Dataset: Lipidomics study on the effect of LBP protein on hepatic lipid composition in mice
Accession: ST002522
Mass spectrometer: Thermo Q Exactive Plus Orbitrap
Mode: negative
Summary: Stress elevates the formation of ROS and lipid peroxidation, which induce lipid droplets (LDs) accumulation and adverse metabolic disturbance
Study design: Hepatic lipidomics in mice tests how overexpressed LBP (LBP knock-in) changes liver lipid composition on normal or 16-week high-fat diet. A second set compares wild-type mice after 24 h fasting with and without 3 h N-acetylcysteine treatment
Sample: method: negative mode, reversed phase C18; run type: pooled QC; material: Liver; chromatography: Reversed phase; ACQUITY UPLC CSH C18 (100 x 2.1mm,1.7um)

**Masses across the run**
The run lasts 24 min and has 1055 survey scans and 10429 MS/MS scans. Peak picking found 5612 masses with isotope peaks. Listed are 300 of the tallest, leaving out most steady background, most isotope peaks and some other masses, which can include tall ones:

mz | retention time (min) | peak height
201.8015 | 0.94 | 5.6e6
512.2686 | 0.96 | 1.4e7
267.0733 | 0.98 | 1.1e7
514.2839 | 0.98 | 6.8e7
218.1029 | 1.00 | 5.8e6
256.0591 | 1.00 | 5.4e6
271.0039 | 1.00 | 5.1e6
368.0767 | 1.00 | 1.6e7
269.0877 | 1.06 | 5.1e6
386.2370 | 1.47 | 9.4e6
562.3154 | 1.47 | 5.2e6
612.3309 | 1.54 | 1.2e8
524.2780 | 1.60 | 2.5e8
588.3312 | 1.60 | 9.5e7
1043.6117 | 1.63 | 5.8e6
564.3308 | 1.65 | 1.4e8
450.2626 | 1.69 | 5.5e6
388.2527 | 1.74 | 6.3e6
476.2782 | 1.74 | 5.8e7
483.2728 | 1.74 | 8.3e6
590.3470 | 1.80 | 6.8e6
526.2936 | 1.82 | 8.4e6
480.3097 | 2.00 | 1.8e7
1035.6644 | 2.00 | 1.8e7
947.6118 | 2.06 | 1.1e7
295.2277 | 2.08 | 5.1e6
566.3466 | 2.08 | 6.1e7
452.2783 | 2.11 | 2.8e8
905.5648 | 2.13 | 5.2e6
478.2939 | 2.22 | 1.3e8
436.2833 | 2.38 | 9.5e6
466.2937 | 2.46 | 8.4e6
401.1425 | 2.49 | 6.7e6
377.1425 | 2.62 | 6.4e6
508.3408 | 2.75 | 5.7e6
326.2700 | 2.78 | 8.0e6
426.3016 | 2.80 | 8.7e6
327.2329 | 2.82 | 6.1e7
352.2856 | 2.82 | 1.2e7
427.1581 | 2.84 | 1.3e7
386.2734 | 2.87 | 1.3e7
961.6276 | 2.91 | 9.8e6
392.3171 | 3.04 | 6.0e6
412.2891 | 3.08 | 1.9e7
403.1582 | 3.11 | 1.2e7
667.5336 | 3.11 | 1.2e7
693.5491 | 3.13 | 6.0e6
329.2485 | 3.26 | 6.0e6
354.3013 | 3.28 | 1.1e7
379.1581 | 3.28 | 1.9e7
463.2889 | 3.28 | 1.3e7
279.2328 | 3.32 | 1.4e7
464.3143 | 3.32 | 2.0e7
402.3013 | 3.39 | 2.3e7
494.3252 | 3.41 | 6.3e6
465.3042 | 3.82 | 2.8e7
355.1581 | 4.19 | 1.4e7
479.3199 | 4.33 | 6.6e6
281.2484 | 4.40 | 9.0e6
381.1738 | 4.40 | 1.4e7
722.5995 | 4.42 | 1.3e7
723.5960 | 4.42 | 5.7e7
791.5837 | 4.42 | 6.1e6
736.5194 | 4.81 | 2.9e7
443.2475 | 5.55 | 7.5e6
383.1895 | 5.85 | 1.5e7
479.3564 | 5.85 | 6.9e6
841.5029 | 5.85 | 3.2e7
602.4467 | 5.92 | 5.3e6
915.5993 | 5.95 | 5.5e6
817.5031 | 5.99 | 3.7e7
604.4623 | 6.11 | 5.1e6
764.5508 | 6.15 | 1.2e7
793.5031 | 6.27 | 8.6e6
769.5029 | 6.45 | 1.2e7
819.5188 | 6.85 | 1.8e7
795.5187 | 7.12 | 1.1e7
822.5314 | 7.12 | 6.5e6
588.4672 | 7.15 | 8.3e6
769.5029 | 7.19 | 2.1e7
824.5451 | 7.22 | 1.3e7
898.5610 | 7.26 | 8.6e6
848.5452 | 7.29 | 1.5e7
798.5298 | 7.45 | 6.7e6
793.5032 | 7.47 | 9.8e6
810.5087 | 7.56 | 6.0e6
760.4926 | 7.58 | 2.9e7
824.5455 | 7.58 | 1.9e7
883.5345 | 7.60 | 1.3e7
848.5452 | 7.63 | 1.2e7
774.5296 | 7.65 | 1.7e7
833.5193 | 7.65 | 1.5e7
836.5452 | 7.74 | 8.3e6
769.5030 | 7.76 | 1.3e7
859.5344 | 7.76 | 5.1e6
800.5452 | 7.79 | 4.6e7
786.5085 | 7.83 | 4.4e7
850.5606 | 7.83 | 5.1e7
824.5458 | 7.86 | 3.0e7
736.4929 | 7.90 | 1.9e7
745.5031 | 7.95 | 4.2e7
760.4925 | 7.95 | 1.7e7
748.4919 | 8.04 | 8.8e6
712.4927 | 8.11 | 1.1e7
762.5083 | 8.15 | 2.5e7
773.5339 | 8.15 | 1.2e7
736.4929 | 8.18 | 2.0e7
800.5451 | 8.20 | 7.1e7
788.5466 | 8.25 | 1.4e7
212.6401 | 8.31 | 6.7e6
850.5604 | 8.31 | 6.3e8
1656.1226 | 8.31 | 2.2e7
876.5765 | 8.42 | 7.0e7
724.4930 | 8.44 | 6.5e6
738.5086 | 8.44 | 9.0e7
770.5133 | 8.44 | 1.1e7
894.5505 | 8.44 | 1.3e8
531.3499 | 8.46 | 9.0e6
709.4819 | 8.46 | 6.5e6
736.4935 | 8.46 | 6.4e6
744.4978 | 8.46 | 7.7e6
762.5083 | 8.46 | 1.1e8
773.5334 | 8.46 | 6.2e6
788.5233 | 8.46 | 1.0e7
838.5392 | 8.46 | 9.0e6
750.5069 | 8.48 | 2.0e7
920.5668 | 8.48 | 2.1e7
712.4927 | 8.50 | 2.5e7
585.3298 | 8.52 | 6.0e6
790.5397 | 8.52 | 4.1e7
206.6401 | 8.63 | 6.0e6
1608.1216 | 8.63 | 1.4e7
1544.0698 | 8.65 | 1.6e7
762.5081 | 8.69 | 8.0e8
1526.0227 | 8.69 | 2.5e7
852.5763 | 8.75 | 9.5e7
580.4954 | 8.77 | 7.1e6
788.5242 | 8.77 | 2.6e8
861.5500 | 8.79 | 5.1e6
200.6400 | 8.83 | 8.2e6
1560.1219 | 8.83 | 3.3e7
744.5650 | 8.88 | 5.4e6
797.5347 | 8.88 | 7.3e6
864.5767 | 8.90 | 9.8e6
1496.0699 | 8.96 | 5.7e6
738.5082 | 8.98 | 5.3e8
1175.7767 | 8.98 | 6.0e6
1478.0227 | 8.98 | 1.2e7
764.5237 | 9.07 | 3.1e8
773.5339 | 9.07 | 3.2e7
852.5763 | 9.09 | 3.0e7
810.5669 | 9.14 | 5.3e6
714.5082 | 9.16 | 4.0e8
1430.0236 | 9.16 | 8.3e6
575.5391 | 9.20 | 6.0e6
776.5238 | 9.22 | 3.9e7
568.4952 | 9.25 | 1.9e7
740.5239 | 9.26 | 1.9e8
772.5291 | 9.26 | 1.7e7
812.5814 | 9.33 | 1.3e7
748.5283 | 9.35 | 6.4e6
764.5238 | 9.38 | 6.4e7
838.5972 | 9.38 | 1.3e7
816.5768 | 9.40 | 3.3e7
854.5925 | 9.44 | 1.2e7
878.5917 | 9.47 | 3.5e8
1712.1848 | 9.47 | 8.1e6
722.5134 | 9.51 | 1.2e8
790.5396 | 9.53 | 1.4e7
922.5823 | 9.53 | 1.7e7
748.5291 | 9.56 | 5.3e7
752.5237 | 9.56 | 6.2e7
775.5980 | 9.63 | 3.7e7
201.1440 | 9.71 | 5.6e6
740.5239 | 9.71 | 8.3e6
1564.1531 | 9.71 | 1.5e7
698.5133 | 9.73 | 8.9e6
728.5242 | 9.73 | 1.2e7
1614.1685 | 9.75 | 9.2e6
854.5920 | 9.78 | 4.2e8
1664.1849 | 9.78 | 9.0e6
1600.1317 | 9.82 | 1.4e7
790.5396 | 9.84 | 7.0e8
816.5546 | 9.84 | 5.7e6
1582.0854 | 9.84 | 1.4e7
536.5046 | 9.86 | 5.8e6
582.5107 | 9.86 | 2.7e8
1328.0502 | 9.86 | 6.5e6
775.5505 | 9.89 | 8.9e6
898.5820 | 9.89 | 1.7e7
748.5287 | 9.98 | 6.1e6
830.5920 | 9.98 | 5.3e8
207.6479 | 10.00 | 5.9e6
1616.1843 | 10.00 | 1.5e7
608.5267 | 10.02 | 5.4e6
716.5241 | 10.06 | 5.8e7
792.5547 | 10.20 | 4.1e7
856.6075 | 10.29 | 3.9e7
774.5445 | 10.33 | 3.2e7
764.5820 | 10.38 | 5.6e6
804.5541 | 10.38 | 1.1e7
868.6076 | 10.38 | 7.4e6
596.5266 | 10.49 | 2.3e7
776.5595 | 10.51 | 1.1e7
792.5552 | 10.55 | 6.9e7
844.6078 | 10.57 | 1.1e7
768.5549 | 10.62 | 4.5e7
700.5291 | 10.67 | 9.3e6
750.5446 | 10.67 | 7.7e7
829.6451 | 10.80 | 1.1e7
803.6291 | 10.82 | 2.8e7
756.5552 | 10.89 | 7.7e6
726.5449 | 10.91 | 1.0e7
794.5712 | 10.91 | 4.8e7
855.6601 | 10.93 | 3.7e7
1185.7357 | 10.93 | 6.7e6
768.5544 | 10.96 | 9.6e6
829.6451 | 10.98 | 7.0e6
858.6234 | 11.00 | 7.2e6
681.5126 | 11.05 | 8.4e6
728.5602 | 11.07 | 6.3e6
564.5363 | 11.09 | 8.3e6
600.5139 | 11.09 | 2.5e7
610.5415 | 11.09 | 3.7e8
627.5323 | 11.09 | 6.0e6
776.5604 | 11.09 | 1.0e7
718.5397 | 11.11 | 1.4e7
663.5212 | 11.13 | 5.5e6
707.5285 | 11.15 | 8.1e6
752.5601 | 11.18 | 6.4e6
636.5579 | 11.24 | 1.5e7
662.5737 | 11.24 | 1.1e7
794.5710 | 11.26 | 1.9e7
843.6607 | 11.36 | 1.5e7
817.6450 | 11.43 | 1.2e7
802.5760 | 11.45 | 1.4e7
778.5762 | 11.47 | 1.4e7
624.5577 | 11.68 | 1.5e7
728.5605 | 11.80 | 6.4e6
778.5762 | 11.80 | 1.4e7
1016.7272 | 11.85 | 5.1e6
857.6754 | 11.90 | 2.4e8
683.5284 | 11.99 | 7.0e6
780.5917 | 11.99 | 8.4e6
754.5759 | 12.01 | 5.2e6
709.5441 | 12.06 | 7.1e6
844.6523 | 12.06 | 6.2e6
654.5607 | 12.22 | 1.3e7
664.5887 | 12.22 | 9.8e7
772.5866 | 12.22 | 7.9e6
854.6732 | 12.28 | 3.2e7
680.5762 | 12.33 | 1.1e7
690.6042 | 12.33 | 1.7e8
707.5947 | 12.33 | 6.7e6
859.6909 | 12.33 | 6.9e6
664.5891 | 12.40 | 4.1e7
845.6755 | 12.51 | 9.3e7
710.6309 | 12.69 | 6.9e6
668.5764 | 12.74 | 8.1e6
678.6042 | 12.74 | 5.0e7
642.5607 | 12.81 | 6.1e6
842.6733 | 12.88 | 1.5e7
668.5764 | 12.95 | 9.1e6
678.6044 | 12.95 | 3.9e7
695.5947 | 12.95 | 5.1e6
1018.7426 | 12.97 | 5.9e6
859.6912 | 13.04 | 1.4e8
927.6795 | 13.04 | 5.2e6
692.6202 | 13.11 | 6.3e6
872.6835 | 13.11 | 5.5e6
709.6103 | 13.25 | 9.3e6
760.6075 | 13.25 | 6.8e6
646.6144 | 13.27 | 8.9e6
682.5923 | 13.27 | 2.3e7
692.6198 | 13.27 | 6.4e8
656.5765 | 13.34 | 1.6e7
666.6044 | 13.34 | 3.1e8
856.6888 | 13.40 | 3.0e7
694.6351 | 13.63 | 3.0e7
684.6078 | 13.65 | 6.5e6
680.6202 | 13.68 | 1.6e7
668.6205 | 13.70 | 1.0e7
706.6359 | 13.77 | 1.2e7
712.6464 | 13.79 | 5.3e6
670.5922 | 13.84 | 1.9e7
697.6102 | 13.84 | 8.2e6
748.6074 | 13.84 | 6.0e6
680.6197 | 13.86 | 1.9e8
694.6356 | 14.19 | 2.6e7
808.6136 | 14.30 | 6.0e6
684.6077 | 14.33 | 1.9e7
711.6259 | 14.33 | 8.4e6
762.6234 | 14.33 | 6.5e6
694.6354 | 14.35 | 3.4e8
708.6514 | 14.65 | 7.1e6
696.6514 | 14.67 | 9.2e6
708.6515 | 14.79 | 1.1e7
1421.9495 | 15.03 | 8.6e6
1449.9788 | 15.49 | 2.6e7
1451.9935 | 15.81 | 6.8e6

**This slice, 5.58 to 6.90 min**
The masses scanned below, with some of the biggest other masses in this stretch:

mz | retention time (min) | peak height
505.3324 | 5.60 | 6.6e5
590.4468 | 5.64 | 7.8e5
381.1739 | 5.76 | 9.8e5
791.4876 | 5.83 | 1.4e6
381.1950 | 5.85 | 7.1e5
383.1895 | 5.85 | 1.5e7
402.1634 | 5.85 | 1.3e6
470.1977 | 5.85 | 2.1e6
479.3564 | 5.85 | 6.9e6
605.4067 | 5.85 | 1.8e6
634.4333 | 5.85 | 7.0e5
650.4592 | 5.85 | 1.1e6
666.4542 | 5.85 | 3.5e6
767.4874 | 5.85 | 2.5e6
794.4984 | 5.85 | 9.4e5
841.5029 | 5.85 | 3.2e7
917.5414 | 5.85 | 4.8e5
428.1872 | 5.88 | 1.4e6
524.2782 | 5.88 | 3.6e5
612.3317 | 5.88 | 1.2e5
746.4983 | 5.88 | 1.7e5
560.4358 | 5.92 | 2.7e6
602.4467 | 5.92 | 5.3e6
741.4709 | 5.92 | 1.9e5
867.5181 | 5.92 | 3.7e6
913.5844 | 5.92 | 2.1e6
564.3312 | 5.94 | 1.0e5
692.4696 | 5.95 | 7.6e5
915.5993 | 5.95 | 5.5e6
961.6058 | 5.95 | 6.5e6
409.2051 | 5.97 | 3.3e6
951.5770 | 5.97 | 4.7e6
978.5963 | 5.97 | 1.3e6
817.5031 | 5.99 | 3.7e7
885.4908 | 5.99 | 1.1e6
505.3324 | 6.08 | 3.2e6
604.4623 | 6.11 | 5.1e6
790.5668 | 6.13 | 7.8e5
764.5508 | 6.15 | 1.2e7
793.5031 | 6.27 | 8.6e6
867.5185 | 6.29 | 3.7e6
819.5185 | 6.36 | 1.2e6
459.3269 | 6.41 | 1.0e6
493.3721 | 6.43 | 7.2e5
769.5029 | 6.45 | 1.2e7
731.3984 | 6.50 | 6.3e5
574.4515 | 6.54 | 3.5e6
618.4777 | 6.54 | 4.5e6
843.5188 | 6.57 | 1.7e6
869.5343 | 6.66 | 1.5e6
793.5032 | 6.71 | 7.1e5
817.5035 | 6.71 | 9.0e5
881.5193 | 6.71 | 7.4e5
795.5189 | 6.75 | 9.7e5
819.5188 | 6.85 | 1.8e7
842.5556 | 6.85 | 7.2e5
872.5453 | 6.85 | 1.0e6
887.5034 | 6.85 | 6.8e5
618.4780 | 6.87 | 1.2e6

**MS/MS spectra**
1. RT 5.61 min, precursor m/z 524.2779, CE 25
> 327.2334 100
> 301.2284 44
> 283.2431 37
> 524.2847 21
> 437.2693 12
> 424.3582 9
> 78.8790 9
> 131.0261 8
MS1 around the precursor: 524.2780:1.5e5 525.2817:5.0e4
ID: Ion C27H43NO7P-, likely [M-H]- of C27H44NO7P; structure open. Confidence 0.94. Class: Glycerophospholipids.
Peak formulas, by exact mass: 283.2431 = C21H31-; 327.2334 = C22H31O2- (C5H12NO5P lost); 437.2693 = C24H40NO4P-•

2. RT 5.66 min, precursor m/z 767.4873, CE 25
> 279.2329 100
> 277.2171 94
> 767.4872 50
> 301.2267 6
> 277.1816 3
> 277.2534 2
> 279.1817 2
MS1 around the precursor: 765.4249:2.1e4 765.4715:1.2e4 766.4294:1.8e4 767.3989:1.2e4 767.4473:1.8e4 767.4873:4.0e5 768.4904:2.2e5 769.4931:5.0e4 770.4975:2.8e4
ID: Lipid: PG 18:2_18:3 (C42H73O10P, [M-H]-).
Peak formulas, by exact mass: 277.2171 = C18H29O2-; 279.2329 = C18H31O2-; 767.4872 = C42H72O10P- (precursor)

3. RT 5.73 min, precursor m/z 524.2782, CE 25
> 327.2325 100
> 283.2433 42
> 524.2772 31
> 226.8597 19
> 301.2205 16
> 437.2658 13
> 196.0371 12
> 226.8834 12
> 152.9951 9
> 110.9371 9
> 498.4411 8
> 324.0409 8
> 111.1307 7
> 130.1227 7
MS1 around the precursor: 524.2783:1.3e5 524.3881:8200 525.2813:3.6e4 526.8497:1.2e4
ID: lysophosphatidylethanolamine; LPE 22:6; C27H44NO7P; [M-H]-.
Peak formulas, by exact mass: 130.1227 = C7H16NO-; 152.9951 = C3H6O5P-; 196.0371 = C5H11NO5P-; 283.2433 = C21H31-; 327.2325 = C22H31O2- (C5H12NO5P lost); 524.2772 = C27H43NO7P- (precursor)

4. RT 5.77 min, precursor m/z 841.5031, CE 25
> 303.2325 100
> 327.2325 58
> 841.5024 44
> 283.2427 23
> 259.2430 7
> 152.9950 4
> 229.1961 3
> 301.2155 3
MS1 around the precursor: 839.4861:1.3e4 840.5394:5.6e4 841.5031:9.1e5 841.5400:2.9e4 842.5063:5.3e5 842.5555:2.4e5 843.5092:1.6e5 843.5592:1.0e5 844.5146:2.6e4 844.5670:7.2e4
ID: PG 20:4_22:6, C48H75O10P, [M-H]-; phosphatidylglycerol (or its isomer BMP) by its class-specific fragments.
Peak formulas, by exact mass: 259.2430 = C19H31-; 283.2427 = C21H31-; 303.2325 = C20H31O2-; 327.2325 = C22H31O2-; 841.5024 = C48H74O10P- (precursor)

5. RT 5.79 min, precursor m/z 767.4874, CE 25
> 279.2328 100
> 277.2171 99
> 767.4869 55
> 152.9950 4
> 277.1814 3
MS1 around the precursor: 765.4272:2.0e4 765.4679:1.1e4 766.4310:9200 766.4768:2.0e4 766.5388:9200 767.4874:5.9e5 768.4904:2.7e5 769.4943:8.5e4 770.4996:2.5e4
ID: [M-H]- of PG 18:2_18:3, C42H73O10P (rule-based lipid annotation).
Peak formulas, by exact mass: 277.2171 = C18H29O2-; 279.2328 = C18H31O2-; 767.4869 = C42H72O10P- (precursor)

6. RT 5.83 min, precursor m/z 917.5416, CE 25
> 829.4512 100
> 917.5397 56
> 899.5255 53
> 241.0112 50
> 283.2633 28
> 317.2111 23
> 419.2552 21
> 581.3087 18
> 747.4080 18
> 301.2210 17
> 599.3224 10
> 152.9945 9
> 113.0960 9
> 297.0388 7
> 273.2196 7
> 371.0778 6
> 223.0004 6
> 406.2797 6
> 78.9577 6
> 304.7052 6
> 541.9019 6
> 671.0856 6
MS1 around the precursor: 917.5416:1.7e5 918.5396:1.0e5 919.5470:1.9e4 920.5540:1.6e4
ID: Lipid PI 38:4;O2 (C47H83O15P, [M-H]-); chains and positions are not fixed. Confidence 0.92.
Peak formulas, by exact mass: 223.0004 = C6H8O7P-; 241.0112 = C6H10O8P-; 283.2633 = C18H35O2-; 297.0388 = C9H14O9P-; 317.2111 = C20H29O3-; 371.0778 = C19H15O8-; 419.2552 = C21H40O6P-; 581.3087 = C27H50O11P-; 747.4080 = C37H64O13P- (C10H18O2 lost); 829.4512 = C42H70O14P- (C5H12O lost); 917.5397 = C47H82O15P- (precursor)

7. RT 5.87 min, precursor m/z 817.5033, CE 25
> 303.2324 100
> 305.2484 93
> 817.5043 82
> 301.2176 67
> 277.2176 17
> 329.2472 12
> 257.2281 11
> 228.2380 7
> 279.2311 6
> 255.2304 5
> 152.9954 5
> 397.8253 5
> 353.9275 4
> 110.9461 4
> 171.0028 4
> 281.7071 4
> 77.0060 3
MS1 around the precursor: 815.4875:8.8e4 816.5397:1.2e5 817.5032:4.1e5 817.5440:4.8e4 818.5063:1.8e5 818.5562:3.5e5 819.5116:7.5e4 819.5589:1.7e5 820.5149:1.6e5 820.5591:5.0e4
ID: PG 40:8, C46H75O10P, [M-H]-; phosphatidylglycerol (or its isomer BMP) by its class-specific fragments.
Peak formulas, by exact mass: 152.9954 = C3H6O5P-; 257.2281 = C19H29-; 277.2176 = C18H29O2-; 301.2176 = C20H29O2-; 303.2324 = C20H31O2-; 305.2484 = C20H33O2-; 817.5043 = C46H74O10P- (precursor)

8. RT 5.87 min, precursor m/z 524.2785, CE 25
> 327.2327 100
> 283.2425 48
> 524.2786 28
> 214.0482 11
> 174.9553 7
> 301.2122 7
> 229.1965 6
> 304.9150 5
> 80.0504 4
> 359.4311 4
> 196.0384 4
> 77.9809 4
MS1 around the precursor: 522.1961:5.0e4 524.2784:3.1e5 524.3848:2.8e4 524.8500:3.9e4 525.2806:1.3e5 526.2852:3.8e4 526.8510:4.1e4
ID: [M-H]- of LPE 22:6, C27H44NO7P (rule-based lipid annotation).
Peak formulas, by exact mass: 80.0504 = C5H6N-; 196.0384 = C5H11NO5P-; 214.0482 = C5H13NO6P-; 229.1965 = C17H25-; 283.2425 = C21H31-; 327.2327 = C22H31O2- (C5H12NO5P lost); 524.2786 = C27H43NO7P- (precursor)

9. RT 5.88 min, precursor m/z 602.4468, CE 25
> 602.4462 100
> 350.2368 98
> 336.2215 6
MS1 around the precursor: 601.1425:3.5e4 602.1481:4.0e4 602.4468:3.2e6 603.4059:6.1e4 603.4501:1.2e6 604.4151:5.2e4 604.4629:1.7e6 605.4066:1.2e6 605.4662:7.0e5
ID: Ion C33H64NO6S-, likely [M-H]- of C33H65NO6S; structure open. Confidence 0.93. Class: Fatty Acyls.
Peak formulas, by exact mass: 336.2215 = C16H34NO4S-; 350.2368 = C17H36NO4S-; 602.4462 = C33H64NO6S- (precursor)

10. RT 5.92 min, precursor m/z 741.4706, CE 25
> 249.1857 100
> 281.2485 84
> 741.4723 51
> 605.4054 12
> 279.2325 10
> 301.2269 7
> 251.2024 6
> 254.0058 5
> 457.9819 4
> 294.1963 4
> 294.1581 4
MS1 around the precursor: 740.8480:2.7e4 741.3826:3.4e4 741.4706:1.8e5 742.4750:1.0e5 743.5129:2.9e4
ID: Ion C40H70O10P-, likely [M-H]- of C40H71O10P; structure open. Confidence 0.99.
Peak formulas, by exact mass: 249.1857 = C16H25O2-; 251.2024 = C16H27O2-; 279.2325 = C18H31O2-; 281.2485 = C18H33O2-; 741.4723 = C40H70O10P- (precursor)

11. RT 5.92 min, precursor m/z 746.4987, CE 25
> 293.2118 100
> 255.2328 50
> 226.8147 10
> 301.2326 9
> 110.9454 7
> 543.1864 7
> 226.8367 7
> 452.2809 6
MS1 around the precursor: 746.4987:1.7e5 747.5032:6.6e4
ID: Lipid PE 34:2;O2 (C39H74NO10P, [M-H]-); chains and positions are not fixed. Confidence 0.97.
Peak formulas, by exact mass: 255.2328 = C16H31O2-; 293.2118 = C18H29O3-

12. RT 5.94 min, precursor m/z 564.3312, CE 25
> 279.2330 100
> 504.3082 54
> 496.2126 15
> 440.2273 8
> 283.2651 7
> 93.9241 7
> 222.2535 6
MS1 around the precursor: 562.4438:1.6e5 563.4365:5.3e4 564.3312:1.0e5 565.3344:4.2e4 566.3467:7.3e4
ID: lysophosphatidylcholine; LPC 18:2; C26H50NO7P; [M+HCOO]-. Double-bond position and branching are not determined.
Peak formulas, by exact mass: 279.2330 = C18H31O2-; 504.3082 = C25H47NO7P- (C2H4O2 lost)

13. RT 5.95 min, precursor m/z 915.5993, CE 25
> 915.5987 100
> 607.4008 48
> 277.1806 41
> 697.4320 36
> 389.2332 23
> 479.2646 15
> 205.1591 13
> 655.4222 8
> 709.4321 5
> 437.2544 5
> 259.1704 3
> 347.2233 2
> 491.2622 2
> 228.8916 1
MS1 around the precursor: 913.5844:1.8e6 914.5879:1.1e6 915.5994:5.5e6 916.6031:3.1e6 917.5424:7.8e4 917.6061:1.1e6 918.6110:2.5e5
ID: Tentatively CC(C)(C)c1cc(CCC(=O)OCC(CO)(COC(=O)CCc2cc(C(C)(C)C)c(O)c(C(C)(C)C)c2)COC(=O)CCc2cc(C(C)(C)C)c(O)c(C(C)(C)C)c2)cc(C(C)(C)C)c1O or a related isomer (C56H84O10, [M-H]-). Confidence 0.53. Class: Benzene and substituted derivatives.
Candidates for C56H84O10 [M-H]-, with the chance of each: CC(C)(C)c1cc(CCC(=O)OCC(CO)(COC(=O)CCc2cc(C(C)(C)C)c(O)c(C(C)(C)C)c2)COC(=O)CCc2cc(C(C)(C)C)c(O)c(C(C)(C)C)c2)cc(C(C)(C)C)c1O 43%; other 57%
Peak formulas, by exact mass: 205.1591 = C14H21O-; 259.1704 = C17H23O2-; 277.1806 = C17H25O3-; 389.2332 = C23H33O5-; 437.2544 = C24H37O7-; 479.2646 = C26H39O8-; 607.4008 = C38H55O6-; 655.4222 = C39H59O8-; 697.4320 = C41H61O9-; 709.4321 = C42H61O9-; 915.5987 = C56H83O10- (precursor)

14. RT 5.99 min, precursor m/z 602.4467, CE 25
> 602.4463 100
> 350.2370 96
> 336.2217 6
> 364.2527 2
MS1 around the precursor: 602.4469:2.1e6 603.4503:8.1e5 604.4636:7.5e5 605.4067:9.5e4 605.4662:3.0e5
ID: Ion C33H64NO6S-, likely [M-H]- of C33H65NO6S; structure open. Confidence 0.93. Class: Fatty Acyls.
Peak formulas, by exact mass: 336.2217 = C16H34NO4S-; 350.2370 = C17H36NO4S-; 602.4463 = C33H64NO6S- (precursor)

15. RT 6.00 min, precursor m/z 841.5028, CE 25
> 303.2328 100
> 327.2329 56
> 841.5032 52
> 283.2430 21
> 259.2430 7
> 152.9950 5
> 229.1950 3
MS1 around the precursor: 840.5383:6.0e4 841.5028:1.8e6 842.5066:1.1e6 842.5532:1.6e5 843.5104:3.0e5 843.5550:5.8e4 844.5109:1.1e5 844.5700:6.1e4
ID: Lipid: PG 20:4_22:6 (C48H75O10P, [M-H]-).
Peak formulas, by exact mass: 152.9950 = C3H6O5P-; 259.2430 = C19H31-; 283.2430 = C21H31-; 303.2328 = C20H31O2-; 327.2329 = C22H31O2-; 841.5032 = C48H74O10P- (precursor)

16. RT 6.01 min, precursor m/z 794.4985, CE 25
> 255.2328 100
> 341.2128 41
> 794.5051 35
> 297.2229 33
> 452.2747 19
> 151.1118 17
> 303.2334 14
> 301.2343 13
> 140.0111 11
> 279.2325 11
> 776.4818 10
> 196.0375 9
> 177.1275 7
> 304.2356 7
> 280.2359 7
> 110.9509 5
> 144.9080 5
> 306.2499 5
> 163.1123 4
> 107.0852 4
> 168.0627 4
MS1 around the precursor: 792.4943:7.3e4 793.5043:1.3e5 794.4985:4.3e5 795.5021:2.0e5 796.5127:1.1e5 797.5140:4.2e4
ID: Lipid PE 38:6;O2 (C43H74NO10P, [M-H]-); chains and positions are not fixed. Confidence 0.93.
Peak formulas, by exact mass: 140.0111 = C2H7NO4P-; 151.1118 = C10H15O-; 163.1123 = C11H15O-; 177.1275 = C12H17O-; 196.0375 = C5H11NO5P-; 255.2328 = C16H31O2-; 279.2325 = C18H31O2-; 297.2229 = C21H29O-; 303.2334 = C20H31O2-; 341.2128 = C22H29O3-; 794.5051 = C43H73NO10P- (precursor)

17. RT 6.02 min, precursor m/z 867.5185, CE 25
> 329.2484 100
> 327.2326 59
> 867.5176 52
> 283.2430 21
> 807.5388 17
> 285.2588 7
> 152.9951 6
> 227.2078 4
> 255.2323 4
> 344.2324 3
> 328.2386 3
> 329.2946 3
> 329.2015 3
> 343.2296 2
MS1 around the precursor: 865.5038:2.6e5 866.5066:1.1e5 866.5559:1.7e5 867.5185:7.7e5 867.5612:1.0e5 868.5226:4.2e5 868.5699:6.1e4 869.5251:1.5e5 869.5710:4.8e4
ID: [M-H]- of PG 22:5_22:6, C50H77O10P (rule-based lipid annotation).
Peak formulas, by exact mass: 152.9951 = C3H6O5P-; 255.2323 = C16H31O2-; 283.2430 = C21H31-; 285.2588 = C21H33-; 327.2326 = C22H31O2-; 329.2484 = C22H33O2-; 867.5176 = C50H76O10P- (precursor)

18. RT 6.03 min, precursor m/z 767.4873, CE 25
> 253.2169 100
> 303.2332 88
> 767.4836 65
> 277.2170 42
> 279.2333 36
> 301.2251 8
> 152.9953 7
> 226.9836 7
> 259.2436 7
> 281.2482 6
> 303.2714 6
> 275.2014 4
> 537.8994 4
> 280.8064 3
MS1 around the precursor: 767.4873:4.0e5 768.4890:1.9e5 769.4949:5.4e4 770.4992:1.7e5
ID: Level 3: PG 36:5 | C42H73O10P | [M-H]-.
Peak formulas, by exact mass: 152.9953 = C3H6O5P-; 253.2169 = C16H29O2-; 259.2436 = C19H31-; 277.2170 = C18H29O2-; 279.2333 = C18H31O2-; 281.2482 = C18H33O2-; 303.2332 = C20H31O2-; 767.4836 = C42H72O10P- (precursor)

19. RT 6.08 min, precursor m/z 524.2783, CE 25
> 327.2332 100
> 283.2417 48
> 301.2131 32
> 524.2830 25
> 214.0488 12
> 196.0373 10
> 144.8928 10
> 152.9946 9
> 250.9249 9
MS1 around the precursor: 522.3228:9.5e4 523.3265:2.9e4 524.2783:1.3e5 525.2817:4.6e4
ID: LPE 22:6, C27H44NO7P, [M-H]-; lysophosphatidylethanolamine by its class-specific fragments. The chain is known only by its carbons and double bonds.
Peak formulas, by exact mass: 196.0373 = C5H11NO5P-; 214.0488 = C5H13NO6P-; 327.2332 = C22H31O2- (C5H12NO5P lost); 524.2830 = C27H43NO7P- (precursor)

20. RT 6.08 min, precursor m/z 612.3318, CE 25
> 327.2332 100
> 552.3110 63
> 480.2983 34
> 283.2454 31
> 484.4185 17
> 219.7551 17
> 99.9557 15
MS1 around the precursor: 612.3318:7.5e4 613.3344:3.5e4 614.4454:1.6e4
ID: Level 3: LPC 22:6 | C30H50NO7P | [M+HCOO]-. Double-bond position and branching are not determined.
Peak formulas, by exact mass: 327.2332 = C22H31O2-

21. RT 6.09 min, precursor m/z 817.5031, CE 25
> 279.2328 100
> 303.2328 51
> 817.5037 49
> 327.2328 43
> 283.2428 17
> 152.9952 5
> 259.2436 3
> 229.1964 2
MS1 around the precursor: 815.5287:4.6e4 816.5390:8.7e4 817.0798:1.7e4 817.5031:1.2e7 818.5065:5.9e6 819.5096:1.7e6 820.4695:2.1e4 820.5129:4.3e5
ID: Lipid: PG 40:8 (C46H75O10P, [M-H]-). Only the total of carbons and double bonds is known.
Peak formulas, by exact mass: 152.9952 = C3H6O5P-; 279.2328 = C18H31O2-; 283.2428 = C21H31-; 303.2328 = C20H31O2-; 327.2328 = C22H31O2-; 817.5037 = C46H74O10P- (precursor)

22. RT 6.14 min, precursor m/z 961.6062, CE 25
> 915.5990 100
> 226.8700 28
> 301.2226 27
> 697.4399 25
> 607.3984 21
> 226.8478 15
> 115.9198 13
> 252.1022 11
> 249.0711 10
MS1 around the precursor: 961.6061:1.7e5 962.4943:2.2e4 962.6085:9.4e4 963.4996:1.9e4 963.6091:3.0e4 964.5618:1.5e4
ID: Comes out with scan 13, and together they fit one molecule, C56H84O10, as [M-H]- there and [M+HCOO]- here. So this ion is probably C57H85O12-.
Peak formulas, by exact mass: 607.3984 = C38H55O6-; 915.5990 = C56H83O10- (CH2O2 lost)

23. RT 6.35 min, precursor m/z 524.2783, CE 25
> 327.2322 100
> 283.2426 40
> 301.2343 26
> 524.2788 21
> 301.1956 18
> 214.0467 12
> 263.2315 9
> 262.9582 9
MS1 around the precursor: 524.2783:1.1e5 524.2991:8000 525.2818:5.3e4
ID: Ion C27H43NO7P-, likely [M-H]- of C27H44NO7P; structure open. Confidence 0.94.
Peak formulas, by exact mass: 283.2426 = C21H31-; 327.2322 = C22H31O2- (C5H12NO5P lost); 524.2788 = C27H43NO7P- (precursor)

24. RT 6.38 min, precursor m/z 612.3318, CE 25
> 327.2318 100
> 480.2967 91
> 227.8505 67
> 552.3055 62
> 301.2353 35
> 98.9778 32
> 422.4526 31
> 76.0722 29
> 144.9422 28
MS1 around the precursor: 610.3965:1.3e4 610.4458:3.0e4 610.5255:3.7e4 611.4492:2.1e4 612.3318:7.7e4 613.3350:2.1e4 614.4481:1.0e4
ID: A weak lead: LPC 22:6, C30H50NO7P, [M+HCOO]-.

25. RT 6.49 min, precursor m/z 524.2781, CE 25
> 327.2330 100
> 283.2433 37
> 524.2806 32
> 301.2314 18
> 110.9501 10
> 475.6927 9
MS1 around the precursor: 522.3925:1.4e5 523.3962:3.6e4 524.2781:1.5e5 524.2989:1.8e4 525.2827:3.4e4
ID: A weak lead: LPE 22:6, C27H44NO7P, [M-H]-. Confidence 0.51.
Peak formulas, by exact mass: 283.2433 = C21H31-; 327.2330 = C22H31O2- (C5H12NO5P lost); 524.2806 = C27H43NO7P- (precursor)

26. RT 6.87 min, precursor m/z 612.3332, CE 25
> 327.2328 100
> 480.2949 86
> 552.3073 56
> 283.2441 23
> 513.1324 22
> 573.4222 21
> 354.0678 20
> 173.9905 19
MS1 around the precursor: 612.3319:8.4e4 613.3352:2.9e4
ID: lysophosphatidylcholine; LPC 22:6; C30H50NO7P; [M+HCOO]-.
Peak formulas, by exact mass: 327.2328 = C22H31O2-

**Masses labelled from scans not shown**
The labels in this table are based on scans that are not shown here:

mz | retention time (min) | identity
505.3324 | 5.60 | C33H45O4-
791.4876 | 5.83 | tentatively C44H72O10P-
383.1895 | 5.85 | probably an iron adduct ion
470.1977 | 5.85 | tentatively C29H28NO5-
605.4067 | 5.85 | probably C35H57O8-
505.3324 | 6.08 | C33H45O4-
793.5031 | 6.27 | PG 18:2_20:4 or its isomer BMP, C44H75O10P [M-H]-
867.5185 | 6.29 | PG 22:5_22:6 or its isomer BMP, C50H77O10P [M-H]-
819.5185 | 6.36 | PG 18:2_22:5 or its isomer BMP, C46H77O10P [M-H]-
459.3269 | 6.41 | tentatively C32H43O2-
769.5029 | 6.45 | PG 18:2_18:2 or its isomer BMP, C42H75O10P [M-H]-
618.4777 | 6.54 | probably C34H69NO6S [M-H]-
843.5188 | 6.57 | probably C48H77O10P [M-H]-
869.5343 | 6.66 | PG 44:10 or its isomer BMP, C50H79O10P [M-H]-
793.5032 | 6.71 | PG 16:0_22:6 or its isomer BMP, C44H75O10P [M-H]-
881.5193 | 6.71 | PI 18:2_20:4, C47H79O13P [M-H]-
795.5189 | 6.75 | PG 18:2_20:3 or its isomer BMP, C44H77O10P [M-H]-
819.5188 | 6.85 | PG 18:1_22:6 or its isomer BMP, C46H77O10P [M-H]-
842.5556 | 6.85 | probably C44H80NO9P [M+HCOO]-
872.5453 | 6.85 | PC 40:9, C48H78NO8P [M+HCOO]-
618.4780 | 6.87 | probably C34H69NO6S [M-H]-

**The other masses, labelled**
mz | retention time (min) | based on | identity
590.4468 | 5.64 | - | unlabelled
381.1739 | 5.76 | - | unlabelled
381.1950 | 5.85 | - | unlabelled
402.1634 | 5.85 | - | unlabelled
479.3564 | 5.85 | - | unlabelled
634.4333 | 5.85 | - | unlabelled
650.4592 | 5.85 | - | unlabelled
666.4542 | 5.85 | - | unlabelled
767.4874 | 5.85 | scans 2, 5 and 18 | PG 18:2_18:3 or its isomer BMP, C42H73O10P [M-H]-
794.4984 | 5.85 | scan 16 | PE 38:6;O2, C43H74NO10P [M-H]-
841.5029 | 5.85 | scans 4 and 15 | PG 20:4_22:6 or its isomer BMP, C48H75O10P [M-H]-
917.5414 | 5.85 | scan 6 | PI 38:4;O2, C47H83O15P [M-H]-
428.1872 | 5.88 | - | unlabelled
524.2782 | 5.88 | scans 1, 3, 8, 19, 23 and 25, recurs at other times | LPE 22:6, C27H44NO7P [M-H]- (perhaps background, or a peak's tail)
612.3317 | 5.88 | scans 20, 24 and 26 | LPC 22:6, C30H50NO7P [M+HCOO]-
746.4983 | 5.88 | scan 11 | PE 34:2;O2, C39H74NO10P [M-H]-
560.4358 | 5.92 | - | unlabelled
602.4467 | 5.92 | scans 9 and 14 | probably C33H65NO6S [M-H]-
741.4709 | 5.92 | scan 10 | probably C40H71O10P [M-H]-
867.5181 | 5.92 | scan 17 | PG 22:5_22:6 or its isomer BMP, C50H77O10P [M-H]-
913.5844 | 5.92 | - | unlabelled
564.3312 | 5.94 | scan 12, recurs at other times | LPC 18:2, C26H50NO7P [M+HCOO]- (perhaps background, or a peak's tail)
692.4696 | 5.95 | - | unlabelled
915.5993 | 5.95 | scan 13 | tentatively CC(C)(C)c1cc(CCC(=O)OCC(CO)(COC(=O)CCc2cc(C(C)(C)C)c(O)c(C(C)(C)C)c2)COC(=O)CCc2cc(C(C)(C)C)c(O)c(C(C)(C)C)c2)cc(C(C)(C)C)c1O or an isomer, C56H84O10 [M-H]-, usually a lab contaminant
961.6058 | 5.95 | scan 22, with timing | probably [M+HCOO]- of the molecule that gives 915.5993 (C56H84O10), usually a lab contaminant
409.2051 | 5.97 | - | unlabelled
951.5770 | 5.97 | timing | probably [M+Cl]- of the molecule that gives 915.5993 (C56H84O10), usually a lab contaminant
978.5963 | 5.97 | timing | probably [M+NO3]- of the molecule that gives 915.5993 (C56H84O10), usually a lab contaminant
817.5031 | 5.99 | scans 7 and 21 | PG 40:8 or its isomer BMP, C46H75O10P [M-H]-
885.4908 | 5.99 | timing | probably [M-H+HCOONa]- of the molecule that gives 817.5031 (PG 40:8 or its isomer BMP)
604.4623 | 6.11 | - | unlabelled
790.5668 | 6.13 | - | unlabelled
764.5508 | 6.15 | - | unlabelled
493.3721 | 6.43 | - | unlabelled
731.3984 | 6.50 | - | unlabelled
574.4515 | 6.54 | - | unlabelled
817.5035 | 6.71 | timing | probably [M+Na-2H]- of the molecule that gives 795.5189 (PG 18:2_20:3 or its isomer BMP)
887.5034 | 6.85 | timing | probably [M-H+HCOONa]- of the molecule that gives 819.5188 (PG 18:1_22:6 or its isomer BMP)

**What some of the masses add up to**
- At 5.95 min, 4 masses probably come from one molecule, tentatively CC(C)(C)c1cc(CCC(=O)OCC(CO)(COC(=O)CCc2cc(C(C)(C)C)c(O)c(C(C)(C)C)c2)COC(=O)CCc2cc(C(C)(C)C)c(O)c(C(C)(C)C)c2)cc(C(C)(C)C)c1O or an isomer (C56H84O10), usually a lab contaminant: 915.5993 [M-H]-, 961.6058 [M+HCOO]-, 951.5770 [M+Cl]- and 978.5963 [M+NO3]-.
- At 5.99 min, 2 masses probably come from one molecule, PG 40:8 or its isomer BMP (C46H75O10P): 817.5031 [M-H]- and 885.4908 [M-H+HCOONa]-.
- At 6.75 min, 2 masses probably come from one molecule, PG 18:2_20:3 or its isomer BMP (C44H77O10P): 795.5189 [M-H]- and 817.5035 [M+Na-2H]-.
- At 6.85 min, 2 masses probably come from one molecule, PG 18:1_22:6 or its isomer BMP (C46H77O10P): 819.5188 [M-H]- and 887.5034 [M-H+HCOONa]-.